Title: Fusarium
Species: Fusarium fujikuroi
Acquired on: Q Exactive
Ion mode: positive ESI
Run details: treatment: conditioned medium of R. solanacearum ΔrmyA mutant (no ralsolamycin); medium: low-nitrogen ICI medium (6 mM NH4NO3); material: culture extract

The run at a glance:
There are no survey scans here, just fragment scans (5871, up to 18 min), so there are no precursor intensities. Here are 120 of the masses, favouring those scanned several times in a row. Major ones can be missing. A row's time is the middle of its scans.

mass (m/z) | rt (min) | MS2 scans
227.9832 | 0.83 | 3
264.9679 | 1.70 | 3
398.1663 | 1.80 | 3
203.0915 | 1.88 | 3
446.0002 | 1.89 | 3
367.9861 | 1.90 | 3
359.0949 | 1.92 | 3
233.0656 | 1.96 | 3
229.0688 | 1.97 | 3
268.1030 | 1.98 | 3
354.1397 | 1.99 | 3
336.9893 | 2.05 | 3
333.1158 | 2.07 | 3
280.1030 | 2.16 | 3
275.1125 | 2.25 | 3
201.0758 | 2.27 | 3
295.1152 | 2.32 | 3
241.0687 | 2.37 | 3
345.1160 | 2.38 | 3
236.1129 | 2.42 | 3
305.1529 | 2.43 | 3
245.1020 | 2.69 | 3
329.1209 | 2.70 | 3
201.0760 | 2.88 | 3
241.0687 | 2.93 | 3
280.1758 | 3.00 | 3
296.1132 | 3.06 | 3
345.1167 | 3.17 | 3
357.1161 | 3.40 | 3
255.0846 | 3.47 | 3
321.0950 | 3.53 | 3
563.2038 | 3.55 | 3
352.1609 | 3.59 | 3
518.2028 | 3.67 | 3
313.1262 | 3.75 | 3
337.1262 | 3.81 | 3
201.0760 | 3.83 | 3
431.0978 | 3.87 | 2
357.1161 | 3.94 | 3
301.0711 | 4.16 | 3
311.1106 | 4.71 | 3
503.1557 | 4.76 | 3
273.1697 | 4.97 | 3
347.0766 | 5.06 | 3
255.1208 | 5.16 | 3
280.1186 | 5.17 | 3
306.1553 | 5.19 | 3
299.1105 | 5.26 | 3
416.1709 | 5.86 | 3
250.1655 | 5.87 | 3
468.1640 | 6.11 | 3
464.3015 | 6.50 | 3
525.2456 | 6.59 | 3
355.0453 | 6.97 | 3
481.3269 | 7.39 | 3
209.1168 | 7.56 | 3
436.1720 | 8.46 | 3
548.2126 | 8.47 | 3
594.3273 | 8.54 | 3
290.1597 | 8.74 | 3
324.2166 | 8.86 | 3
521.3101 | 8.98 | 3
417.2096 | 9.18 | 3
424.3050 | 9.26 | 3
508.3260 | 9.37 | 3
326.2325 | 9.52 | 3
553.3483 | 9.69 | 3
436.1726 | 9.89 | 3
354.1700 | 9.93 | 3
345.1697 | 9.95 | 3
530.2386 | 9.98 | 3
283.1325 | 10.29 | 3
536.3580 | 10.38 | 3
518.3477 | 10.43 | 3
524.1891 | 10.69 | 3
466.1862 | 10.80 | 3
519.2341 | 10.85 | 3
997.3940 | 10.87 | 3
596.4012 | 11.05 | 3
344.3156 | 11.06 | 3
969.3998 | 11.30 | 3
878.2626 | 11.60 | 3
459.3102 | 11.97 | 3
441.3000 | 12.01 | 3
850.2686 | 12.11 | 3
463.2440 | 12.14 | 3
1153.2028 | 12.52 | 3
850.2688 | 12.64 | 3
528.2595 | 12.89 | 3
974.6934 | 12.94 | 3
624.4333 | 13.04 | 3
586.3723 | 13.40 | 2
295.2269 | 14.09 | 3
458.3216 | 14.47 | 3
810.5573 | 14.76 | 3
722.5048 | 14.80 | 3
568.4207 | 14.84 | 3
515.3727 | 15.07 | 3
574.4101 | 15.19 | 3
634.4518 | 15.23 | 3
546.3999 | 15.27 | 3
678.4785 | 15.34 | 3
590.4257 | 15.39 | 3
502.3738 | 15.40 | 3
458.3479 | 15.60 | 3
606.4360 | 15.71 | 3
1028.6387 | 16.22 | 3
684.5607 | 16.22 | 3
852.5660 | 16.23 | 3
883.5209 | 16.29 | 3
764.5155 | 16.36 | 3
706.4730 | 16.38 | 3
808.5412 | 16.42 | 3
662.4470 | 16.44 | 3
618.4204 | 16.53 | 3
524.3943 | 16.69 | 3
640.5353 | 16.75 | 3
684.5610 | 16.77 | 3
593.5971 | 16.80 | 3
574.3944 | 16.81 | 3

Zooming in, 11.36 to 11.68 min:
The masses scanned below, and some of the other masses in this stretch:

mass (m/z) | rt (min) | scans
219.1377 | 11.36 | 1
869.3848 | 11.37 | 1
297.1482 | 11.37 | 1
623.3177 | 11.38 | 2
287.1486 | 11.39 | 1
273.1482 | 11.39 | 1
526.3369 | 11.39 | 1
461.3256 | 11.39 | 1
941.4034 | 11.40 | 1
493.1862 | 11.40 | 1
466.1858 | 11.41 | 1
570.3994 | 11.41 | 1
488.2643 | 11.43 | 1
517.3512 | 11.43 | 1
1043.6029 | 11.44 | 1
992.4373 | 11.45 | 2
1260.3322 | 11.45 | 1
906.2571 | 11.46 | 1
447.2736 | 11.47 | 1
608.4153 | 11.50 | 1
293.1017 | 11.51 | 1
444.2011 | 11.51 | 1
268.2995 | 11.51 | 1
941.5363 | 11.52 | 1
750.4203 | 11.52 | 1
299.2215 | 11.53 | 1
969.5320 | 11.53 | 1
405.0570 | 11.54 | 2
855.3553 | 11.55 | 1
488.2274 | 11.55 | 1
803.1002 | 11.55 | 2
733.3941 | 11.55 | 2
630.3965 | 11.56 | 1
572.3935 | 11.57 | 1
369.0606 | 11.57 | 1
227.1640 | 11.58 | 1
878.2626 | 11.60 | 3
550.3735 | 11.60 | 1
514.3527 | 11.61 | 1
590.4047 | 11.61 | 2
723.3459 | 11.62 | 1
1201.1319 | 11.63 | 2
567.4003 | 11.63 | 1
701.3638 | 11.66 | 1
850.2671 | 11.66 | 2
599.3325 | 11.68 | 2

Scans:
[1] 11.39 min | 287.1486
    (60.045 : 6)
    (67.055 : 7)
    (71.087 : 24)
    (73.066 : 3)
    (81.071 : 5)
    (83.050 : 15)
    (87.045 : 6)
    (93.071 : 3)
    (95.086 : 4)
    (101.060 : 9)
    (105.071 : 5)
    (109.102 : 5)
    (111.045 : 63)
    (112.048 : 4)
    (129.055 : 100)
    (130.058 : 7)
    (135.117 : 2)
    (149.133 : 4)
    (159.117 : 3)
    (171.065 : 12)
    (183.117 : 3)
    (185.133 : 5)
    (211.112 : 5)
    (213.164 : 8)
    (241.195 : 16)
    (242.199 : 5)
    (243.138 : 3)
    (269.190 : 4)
Ion C14H23O6+, likely [M+H]+ of C14H22O6; structure open.
Fragment ions:
- 67.055: C5H7+
- 71.087: C5H11+
- 81.071: C6H9+
- 83.050: C5H7O+
- 87.045: C4H7O2+
- 101.060: C5H9O2+
- 105.071: C8H9+
- 109.102: C8H13+
- 111.045: C6H7O2+
- 129.055: C6H9O3+
- 149.133: C11H17+
- 171.065: C8H11O4+

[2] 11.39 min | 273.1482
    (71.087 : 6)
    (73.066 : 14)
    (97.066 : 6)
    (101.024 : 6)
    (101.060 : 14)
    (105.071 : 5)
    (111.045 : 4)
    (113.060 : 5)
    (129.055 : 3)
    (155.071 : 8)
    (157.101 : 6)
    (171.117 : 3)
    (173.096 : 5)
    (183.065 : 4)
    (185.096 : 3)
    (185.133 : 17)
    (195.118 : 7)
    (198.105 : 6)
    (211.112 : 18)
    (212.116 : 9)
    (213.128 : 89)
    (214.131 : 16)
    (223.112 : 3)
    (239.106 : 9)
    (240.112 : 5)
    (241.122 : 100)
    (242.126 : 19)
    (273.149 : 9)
Composition C17H21O3+; not identified further.
Fragment ions:
- 71.087: C5H11+
- 73.066: C4H9O+
- 97.066: C6H9O+
- 101.024: C4H5O3+
- 101.060: C5H9O2+
- 105.071: C8H9+
- 113.060: C6H9O2+
- 155.071: C8H11O3+
- 157.101: C12H13+
- 173.096: C12H13O+
- 185.133: C14H17+ (loss of C3H4O3)
- 195.118: C15H15+ (loss of C2H6O3)
- 211.112: C15H15O+ (loss of C2H6O2)
- 213.128: C15H17O+ (loss of C2H4O2)
- 239.106: C16H15O2+
- 241.122: C16H17O2+ (loss of CH4O)
- 273.149: C17H21O3+ precursor

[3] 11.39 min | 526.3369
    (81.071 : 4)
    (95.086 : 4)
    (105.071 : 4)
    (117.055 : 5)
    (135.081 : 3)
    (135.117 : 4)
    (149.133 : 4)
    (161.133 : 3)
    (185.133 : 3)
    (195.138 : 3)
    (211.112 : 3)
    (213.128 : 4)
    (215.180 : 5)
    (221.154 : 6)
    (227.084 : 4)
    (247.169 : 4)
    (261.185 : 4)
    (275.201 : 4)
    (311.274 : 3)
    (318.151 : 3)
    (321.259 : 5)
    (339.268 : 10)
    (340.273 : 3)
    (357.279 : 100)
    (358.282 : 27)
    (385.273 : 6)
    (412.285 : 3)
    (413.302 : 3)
Formula C28H44O8 ([M+NH4]+), rings plus double bonds: 7. No structure assigned.
Fragment ions:
- 117.055: C5H9O3+
- 215.180: C16H23+
- 221.154: C14H21O2+
- 247.169: C16H23O2+
- 357.279: C24H37O2+

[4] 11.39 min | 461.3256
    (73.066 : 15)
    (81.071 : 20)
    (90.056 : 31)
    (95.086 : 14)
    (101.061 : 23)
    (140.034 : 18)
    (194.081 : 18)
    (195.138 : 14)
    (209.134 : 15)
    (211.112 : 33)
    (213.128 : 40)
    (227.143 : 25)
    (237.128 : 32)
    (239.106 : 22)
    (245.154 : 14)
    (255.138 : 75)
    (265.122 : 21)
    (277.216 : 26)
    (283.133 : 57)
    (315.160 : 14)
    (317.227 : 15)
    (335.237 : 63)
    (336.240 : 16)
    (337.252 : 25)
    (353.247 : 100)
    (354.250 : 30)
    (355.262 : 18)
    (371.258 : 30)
Composition C28H45O5+; not identified further. Much of the strong signal is not assigned to this ion.

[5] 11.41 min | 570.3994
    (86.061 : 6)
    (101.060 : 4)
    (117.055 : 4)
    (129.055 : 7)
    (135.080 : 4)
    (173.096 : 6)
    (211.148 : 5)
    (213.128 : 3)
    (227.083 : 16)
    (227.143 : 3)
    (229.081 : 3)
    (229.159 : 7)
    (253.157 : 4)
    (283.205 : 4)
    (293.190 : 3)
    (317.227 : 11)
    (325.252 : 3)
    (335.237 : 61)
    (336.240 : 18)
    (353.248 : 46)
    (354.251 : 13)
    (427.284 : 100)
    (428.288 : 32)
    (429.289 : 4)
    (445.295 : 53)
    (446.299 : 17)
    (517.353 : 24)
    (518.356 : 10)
Small ions: 129.055 C6H9O3+, 86.061 C4H8NO+.

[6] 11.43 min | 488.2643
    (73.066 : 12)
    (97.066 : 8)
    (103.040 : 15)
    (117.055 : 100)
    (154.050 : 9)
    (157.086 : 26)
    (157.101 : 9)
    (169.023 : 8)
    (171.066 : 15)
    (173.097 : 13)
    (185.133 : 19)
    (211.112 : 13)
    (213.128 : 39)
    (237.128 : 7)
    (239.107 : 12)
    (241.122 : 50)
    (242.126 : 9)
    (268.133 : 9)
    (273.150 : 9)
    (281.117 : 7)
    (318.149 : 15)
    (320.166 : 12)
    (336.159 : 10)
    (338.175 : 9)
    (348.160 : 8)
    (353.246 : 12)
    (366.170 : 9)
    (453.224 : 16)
Best ion formula, uncertain: C27H38NO7+.
Fragment ions:
- 73.066: C4H9O+
- 97.066: C6H9O+
- 103.040: C4H7O3+
- 117.055: C5H9O3+
- 154.050: C7H8NO3+
- 157.086: C8H13O3+
- 157.101: C12H13+
- 171.066: C8H11O4+
- 173.097: C12H13O+
- 185.133: C14H17+
- 211.112: C15H15O+
- 213.128: C15H17O+
- 237.128: C17H17O+
- 239.107: C16H15O2+
- 241.122: C16H17O2+
- 268.133: C17H18NO2+
- 273.150: C17H21O3+
- 281.117: C18H17O3+
- 336.159: C18H24O6+•
- 338.175: C21H24NO3+

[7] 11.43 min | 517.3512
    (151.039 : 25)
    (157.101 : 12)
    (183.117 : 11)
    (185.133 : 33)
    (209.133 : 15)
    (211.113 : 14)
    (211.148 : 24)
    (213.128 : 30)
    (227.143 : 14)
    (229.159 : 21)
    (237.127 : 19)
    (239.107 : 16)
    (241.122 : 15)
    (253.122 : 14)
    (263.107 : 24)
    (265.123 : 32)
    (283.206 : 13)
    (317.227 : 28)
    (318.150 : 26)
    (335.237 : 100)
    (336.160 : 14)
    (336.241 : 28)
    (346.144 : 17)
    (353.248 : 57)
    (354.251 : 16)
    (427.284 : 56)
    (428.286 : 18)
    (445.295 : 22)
Small ions: 157.101 C12H13+.

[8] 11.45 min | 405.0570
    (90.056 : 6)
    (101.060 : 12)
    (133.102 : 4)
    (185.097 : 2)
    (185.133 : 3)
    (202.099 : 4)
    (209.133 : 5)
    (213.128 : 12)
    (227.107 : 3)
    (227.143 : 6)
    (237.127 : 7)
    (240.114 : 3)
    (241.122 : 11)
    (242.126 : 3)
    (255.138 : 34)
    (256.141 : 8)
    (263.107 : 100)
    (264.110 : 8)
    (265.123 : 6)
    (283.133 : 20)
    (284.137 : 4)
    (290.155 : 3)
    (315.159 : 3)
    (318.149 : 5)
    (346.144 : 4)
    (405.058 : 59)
Candidate ion formulas, none certain: C21H20Cl2O2P+, score 0.10. Small ions: 101.060 C5H9O2+, 90.056 C3H8NO2+.

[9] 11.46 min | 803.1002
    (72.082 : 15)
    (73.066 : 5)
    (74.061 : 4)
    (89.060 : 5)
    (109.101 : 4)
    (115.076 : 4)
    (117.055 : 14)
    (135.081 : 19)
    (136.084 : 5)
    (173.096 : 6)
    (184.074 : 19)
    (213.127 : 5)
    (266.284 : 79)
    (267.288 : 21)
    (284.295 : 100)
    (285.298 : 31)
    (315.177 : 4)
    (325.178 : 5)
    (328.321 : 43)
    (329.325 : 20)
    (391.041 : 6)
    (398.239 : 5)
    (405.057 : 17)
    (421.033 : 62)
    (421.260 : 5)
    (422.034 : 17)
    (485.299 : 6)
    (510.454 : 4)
Small ions: 117.055 C5H9O3+, 89.060 C4H9O2+, 72.082 C4H10N+.

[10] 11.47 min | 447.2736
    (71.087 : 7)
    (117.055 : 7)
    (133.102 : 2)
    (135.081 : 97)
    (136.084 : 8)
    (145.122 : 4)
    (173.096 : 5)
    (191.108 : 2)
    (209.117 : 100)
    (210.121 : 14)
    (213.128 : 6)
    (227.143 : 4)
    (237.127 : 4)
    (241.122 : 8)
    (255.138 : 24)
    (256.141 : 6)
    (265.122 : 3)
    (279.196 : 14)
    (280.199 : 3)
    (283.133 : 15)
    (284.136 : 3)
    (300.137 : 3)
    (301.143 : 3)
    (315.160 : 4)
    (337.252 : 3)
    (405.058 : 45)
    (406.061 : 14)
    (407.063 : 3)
Ion C26H39O6+, likely [M+H]+ of C26H38O6; structure open. Likely class: Benzene and substituted derivatives.
Fragment ions:
- 71.087: C5H11+
- 117.055: C5H9O3+
- 135.081: C9H11O+
- 145.122: C8H17O2+
- 173.096: C12H13O+
- 209.117: C12H17O3+
- 213.128: C15H17O+
- 227.143: C16H19O+
- 237.127: C17H17O+
- 241.122: C16H17O2+
- 255.138: C17H19O2+
- 279.196: C17H27O3+

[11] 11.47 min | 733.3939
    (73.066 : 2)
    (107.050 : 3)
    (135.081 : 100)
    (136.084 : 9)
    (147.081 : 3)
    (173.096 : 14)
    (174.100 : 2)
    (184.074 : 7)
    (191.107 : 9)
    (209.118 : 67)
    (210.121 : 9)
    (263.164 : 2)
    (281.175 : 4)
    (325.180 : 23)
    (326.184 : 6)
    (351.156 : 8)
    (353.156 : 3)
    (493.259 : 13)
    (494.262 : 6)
Tentatively CC(C)(c1ccc(OCC(O)CO)cc1)c1ccc(OCC(O)CCCC(O)COc2ccc(C(C)(C)c3ccc(OCC(O)CO)cc3)cc2)cc1 or a related isomer (C43H56O10, [M+H]+).
Fragment ions:
- 135.081: C9H11O+
- 173.096: C12H13O+
- 191.107: C12H15O2+
- 209.118: C12H17O3+
- 325.180: C21H25O3+
- 493.259: C30H37O6+

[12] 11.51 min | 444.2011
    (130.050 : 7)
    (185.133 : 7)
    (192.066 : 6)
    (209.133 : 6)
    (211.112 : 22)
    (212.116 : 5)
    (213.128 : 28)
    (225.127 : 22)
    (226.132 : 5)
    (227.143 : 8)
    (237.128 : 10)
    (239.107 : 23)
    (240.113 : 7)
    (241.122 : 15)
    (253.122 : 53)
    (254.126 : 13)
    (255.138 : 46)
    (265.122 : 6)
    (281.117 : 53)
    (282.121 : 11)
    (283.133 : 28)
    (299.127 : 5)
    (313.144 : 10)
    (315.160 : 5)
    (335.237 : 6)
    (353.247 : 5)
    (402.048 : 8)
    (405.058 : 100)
Best ion formula, uncertain: C24H30NO7+.
Fragment ions:
- 130.050: C5H8NO3+
- 185.133: C14H17+
- 192.066: C10H10NO3+
- 209.133: C16H17+
- 211.112: C15H15O+
- 213.128: C15H17O+
- 225.127: C16H17O+
- 227.143: C16H19O+
- 237.128: C17H17O+
- 239.107: C16H15O2+
- 241.122: C16H17O2+
- 253.122: C17H17O2+
- 255.138: C17H19O2+
- 265.122: C18H17O2+
- 281.117: C18H17O3+
- 283.133: C18H19O3+
- 313.144: C19H21O4+
- 315.160: C19H23O4+

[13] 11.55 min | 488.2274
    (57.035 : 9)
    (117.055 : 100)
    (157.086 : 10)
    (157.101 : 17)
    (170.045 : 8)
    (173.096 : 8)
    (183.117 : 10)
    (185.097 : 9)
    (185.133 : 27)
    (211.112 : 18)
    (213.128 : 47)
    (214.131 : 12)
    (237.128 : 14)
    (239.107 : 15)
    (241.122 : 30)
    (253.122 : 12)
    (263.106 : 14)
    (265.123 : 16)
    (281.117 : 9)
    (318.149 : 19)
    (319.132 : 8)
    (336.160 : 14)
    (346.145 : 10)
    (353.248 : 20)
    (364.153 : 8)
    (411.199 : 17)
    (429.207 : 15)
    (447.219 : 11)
Ion C26H34NO8+, likely [M+H]+ of C26H33NO8; structure open.
Fragment ions:
- 57.035: C3H5O+
- 117.055: C5H9O3+
- 157.086: C8H13O3+
- 157.101: C12H13+
- 170.045: C7H8NO4+
- 173.096: C12H13O+
- 183.117: C14H15+
- 185.097: C13H13O+
- 185.133: C14H17+
- 211.112: C15H15O+
- 213.128: C15H17O+
- 237.128: C17H17O+
- 239.107: C16H15O2+
- 241.122: C16H17O2+
- 253.122: C17H17O2+
- 265.123: C18H17O2+
- 336.160: C21H22NO3+
- 353.248: C24H33O2+

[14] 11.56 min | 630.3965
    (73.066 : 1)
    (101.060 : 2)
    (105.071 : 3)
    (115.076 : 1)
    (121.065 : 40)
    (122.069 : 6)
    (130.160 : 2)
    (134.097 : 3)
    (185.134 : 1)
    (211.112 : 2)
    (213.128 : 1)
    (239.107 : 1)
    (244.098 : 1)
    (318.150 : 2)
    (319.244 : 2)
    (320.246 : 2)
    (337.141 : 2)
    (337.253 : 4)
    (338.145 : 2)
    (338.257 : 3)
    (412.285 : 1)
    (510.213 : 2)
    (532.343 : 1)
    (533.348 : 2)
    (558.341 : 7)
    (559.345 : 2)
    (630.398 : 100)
Ion C34H57NNaO8+, likely [M+Na]+ of C34H57NO8; structure open. This ion alone may not settle the call.
Fragment ions:
- 101.060: C5H9O2+
- 105.071: C8H9+
- 121.065: C8H9O+
- 130.160: C8H20N+
- 134.097: C9H12N+
- 211.112: C15H15O+
- 318.150: C21H20NO2+
- 319.244: C24H31+
- 558.341: C30H49NNaO7+ (loss of C4H8O)
- 630.398: C34H57NNaO8+ precursor

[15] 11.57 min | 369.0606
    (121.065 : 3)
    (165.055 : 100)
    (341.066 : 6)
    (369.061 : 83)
The ion is best explained as C19H13O8+.
Fragment ions:
- 341.066: C18H13O7+ (loss of CO)
- 369.061: C19H13O8+ precursor

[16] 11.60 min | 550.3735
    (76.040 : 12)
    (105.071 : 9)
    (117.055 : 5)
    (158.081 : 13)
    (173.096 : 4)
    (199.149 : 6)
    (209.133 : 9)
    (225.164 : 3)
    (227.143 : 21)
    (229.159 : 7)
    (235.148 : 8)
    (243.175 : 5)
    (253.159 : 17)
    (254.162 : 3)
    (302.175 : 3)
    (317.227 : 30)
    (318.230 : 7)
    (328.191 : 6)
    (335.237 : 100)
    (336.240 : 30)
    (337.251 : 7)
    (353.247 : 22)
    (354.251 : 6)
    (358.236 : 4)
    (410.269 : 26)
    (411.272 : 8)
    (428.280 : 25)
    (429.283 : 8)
Ion C31H52NO7+, likely [M+H]+ of C31H51NO7; structure open. Much of the strong signal is not assigned to this ion.

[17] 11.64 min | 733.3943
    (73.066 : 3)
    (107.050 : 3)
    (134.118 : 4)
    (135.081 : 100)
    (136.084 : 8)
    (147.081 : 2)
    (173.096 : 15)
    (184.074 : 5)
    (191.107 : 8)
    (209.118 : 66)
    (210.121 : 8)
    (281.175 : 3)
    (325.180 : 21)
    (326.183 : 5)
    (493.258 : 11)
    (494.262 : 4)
Tentatively CC(C)(c1ccc(OCC(O)CO)cc1)c1ccc(OCC(O)CCCC(O)COc2ccc(C(C)(C)c3ccc(OCC(O)CO)cc3)cc2)cc1 or a related isomer (C43H56O10, [M+H]+). Likely class: Benzene and substituted derivatives.
Fragment ions:
- 135.081: C9H11O+
- 173.096: C12H13O+
- 191.107: C12H15O2+
- 209.118: C12H17O3+
- 325.180: C21H25O3+
- 493.258: C30H37O6+

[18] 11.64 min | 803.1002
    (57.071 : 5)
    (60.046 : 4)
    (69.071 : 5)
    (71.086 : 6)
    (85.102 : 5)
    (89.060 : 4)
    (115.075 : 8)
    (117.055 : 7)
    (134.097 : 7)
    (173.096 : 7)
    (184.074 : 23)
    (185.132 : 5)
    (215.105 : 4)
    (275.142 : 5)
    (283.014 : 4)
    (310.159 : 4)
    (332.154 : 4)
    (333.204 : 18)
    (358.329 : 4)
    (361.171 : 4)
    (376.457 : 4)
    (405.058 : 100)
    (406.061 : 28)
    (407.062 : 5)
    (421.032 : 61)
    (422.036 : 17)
Small ions: 134.097 C9H12N+, 117.055 C5H9O3+, 85.102 C6H13+, 71.086 C5H11+, 57.071 C4H9+.

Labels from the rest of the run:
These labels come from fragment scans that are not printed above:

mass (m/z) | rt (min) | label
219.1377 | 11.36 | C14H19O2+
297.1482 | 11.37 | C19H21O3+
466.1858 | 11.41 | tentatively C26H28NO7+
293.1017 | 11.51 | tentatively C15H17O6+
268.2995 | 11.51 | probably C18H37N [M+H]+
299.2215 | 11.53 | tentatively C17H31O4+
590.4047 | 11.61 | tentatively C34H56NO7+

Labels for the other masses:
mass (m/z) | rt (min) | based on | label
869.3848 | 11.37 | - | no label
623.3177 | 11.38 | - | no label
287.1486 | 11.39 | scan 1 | probably C14H22O6 [M+H]+
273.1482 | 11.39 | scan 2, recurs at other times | C17H21O3+ (perhaps background, or a peak's tail)
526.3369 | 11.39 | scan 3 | probably C28H44O8 [M+NH4]+
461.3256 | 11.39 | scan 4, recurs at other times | probably C28H45O5+ (the spectrum may be mixed) (perhaps background, or a peak's tail)
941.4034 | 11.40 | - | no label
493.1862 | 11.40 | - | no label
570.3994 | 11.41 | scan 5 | no label
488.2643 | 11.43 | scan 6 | tentatively C27H38NO7+
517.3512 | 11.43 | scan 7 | no label
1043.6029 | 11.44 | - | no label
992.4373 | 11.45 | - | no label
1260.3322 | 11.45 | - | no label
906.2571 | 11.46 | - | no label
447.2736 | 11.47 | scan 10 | probably C26H38O6 [M+H]+
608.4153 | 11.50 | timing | probably [M+H]+ of the molecule that gives 630.3965 (C34H57NO8)
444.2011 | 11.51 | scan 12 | tentatively C24H30NO7+
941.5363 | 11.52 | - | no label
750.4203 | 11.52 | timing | probably [M+NH4]+ of the molecule that gives 733.3941 (C43H56O10)
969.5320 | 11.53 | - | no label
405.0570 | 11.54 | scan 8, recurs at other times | no label (perhaps background, or a peak's tail)
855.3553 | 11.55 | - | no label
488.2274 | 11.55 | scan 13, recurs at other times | probably C26H33NO8 [M+H]+ (perhaps background, or a peak's tail)
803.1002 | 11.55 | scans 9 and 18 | no label
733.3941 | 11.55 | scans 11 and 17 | tentatively CC(C)(c1ccc(OCC(O)CO)cc1)c1ccc(OCC(O)CCCC(O)COc2ccc(C(C)(C)c3ccc(OCC(O)CO)cc3)cc2)cc1 or an isomer, C43H56O10 [M+H]+
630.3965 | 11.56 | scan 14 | probably C34H57NO8 [M+Na]+
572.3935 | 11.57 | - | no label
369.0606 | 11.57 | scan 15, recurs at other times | C19H13O8+ (perhaps background, or a peak's tail)
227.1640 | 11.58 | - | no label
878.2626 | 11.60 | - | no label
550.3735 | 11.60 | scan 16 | probably C31H51NO7 [M+H]+ (the spectrum may be mixed)
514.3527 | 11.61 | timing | probably [M+H-2H2O]+ of the molecule that gives 550.3735 (C31H51NO7)
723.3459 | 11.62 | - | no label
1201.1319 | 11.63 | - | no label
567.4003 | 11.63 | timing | probably [M+NH4]+ of the molecule that gives 550.3735 (C31H51NO7)
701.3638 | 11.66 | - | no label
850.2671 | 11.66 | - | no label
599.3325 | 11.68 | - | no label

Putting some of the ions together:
- At 11.55 min, 2 masses probably come from one molecule, tentatively CC(C)(c1ccc(OCC(O)CO)cc1)c1ccc(OCC(O)CCCC(O)COc2ccc(C(C)(C)c3ccc(OCC(O)CO)cc3)cc2)cc1 or an isomer (C43H56O10): 733.3941 [M+H]+ and 750.4203 [M+NH4]+.
- At 11.56 min, 2 masses probably come from one molecule, C34H57NO8: 630.3965 [M+Na]+ and 608.4153 [M+H]+.
- At 11.60 min, 3 masses probably come from one molecule, C31H51NO7: 550.3735 [M+H]+, 567.4003 [M+NH4]+ and 514.3527 [M+H-2H2O]+.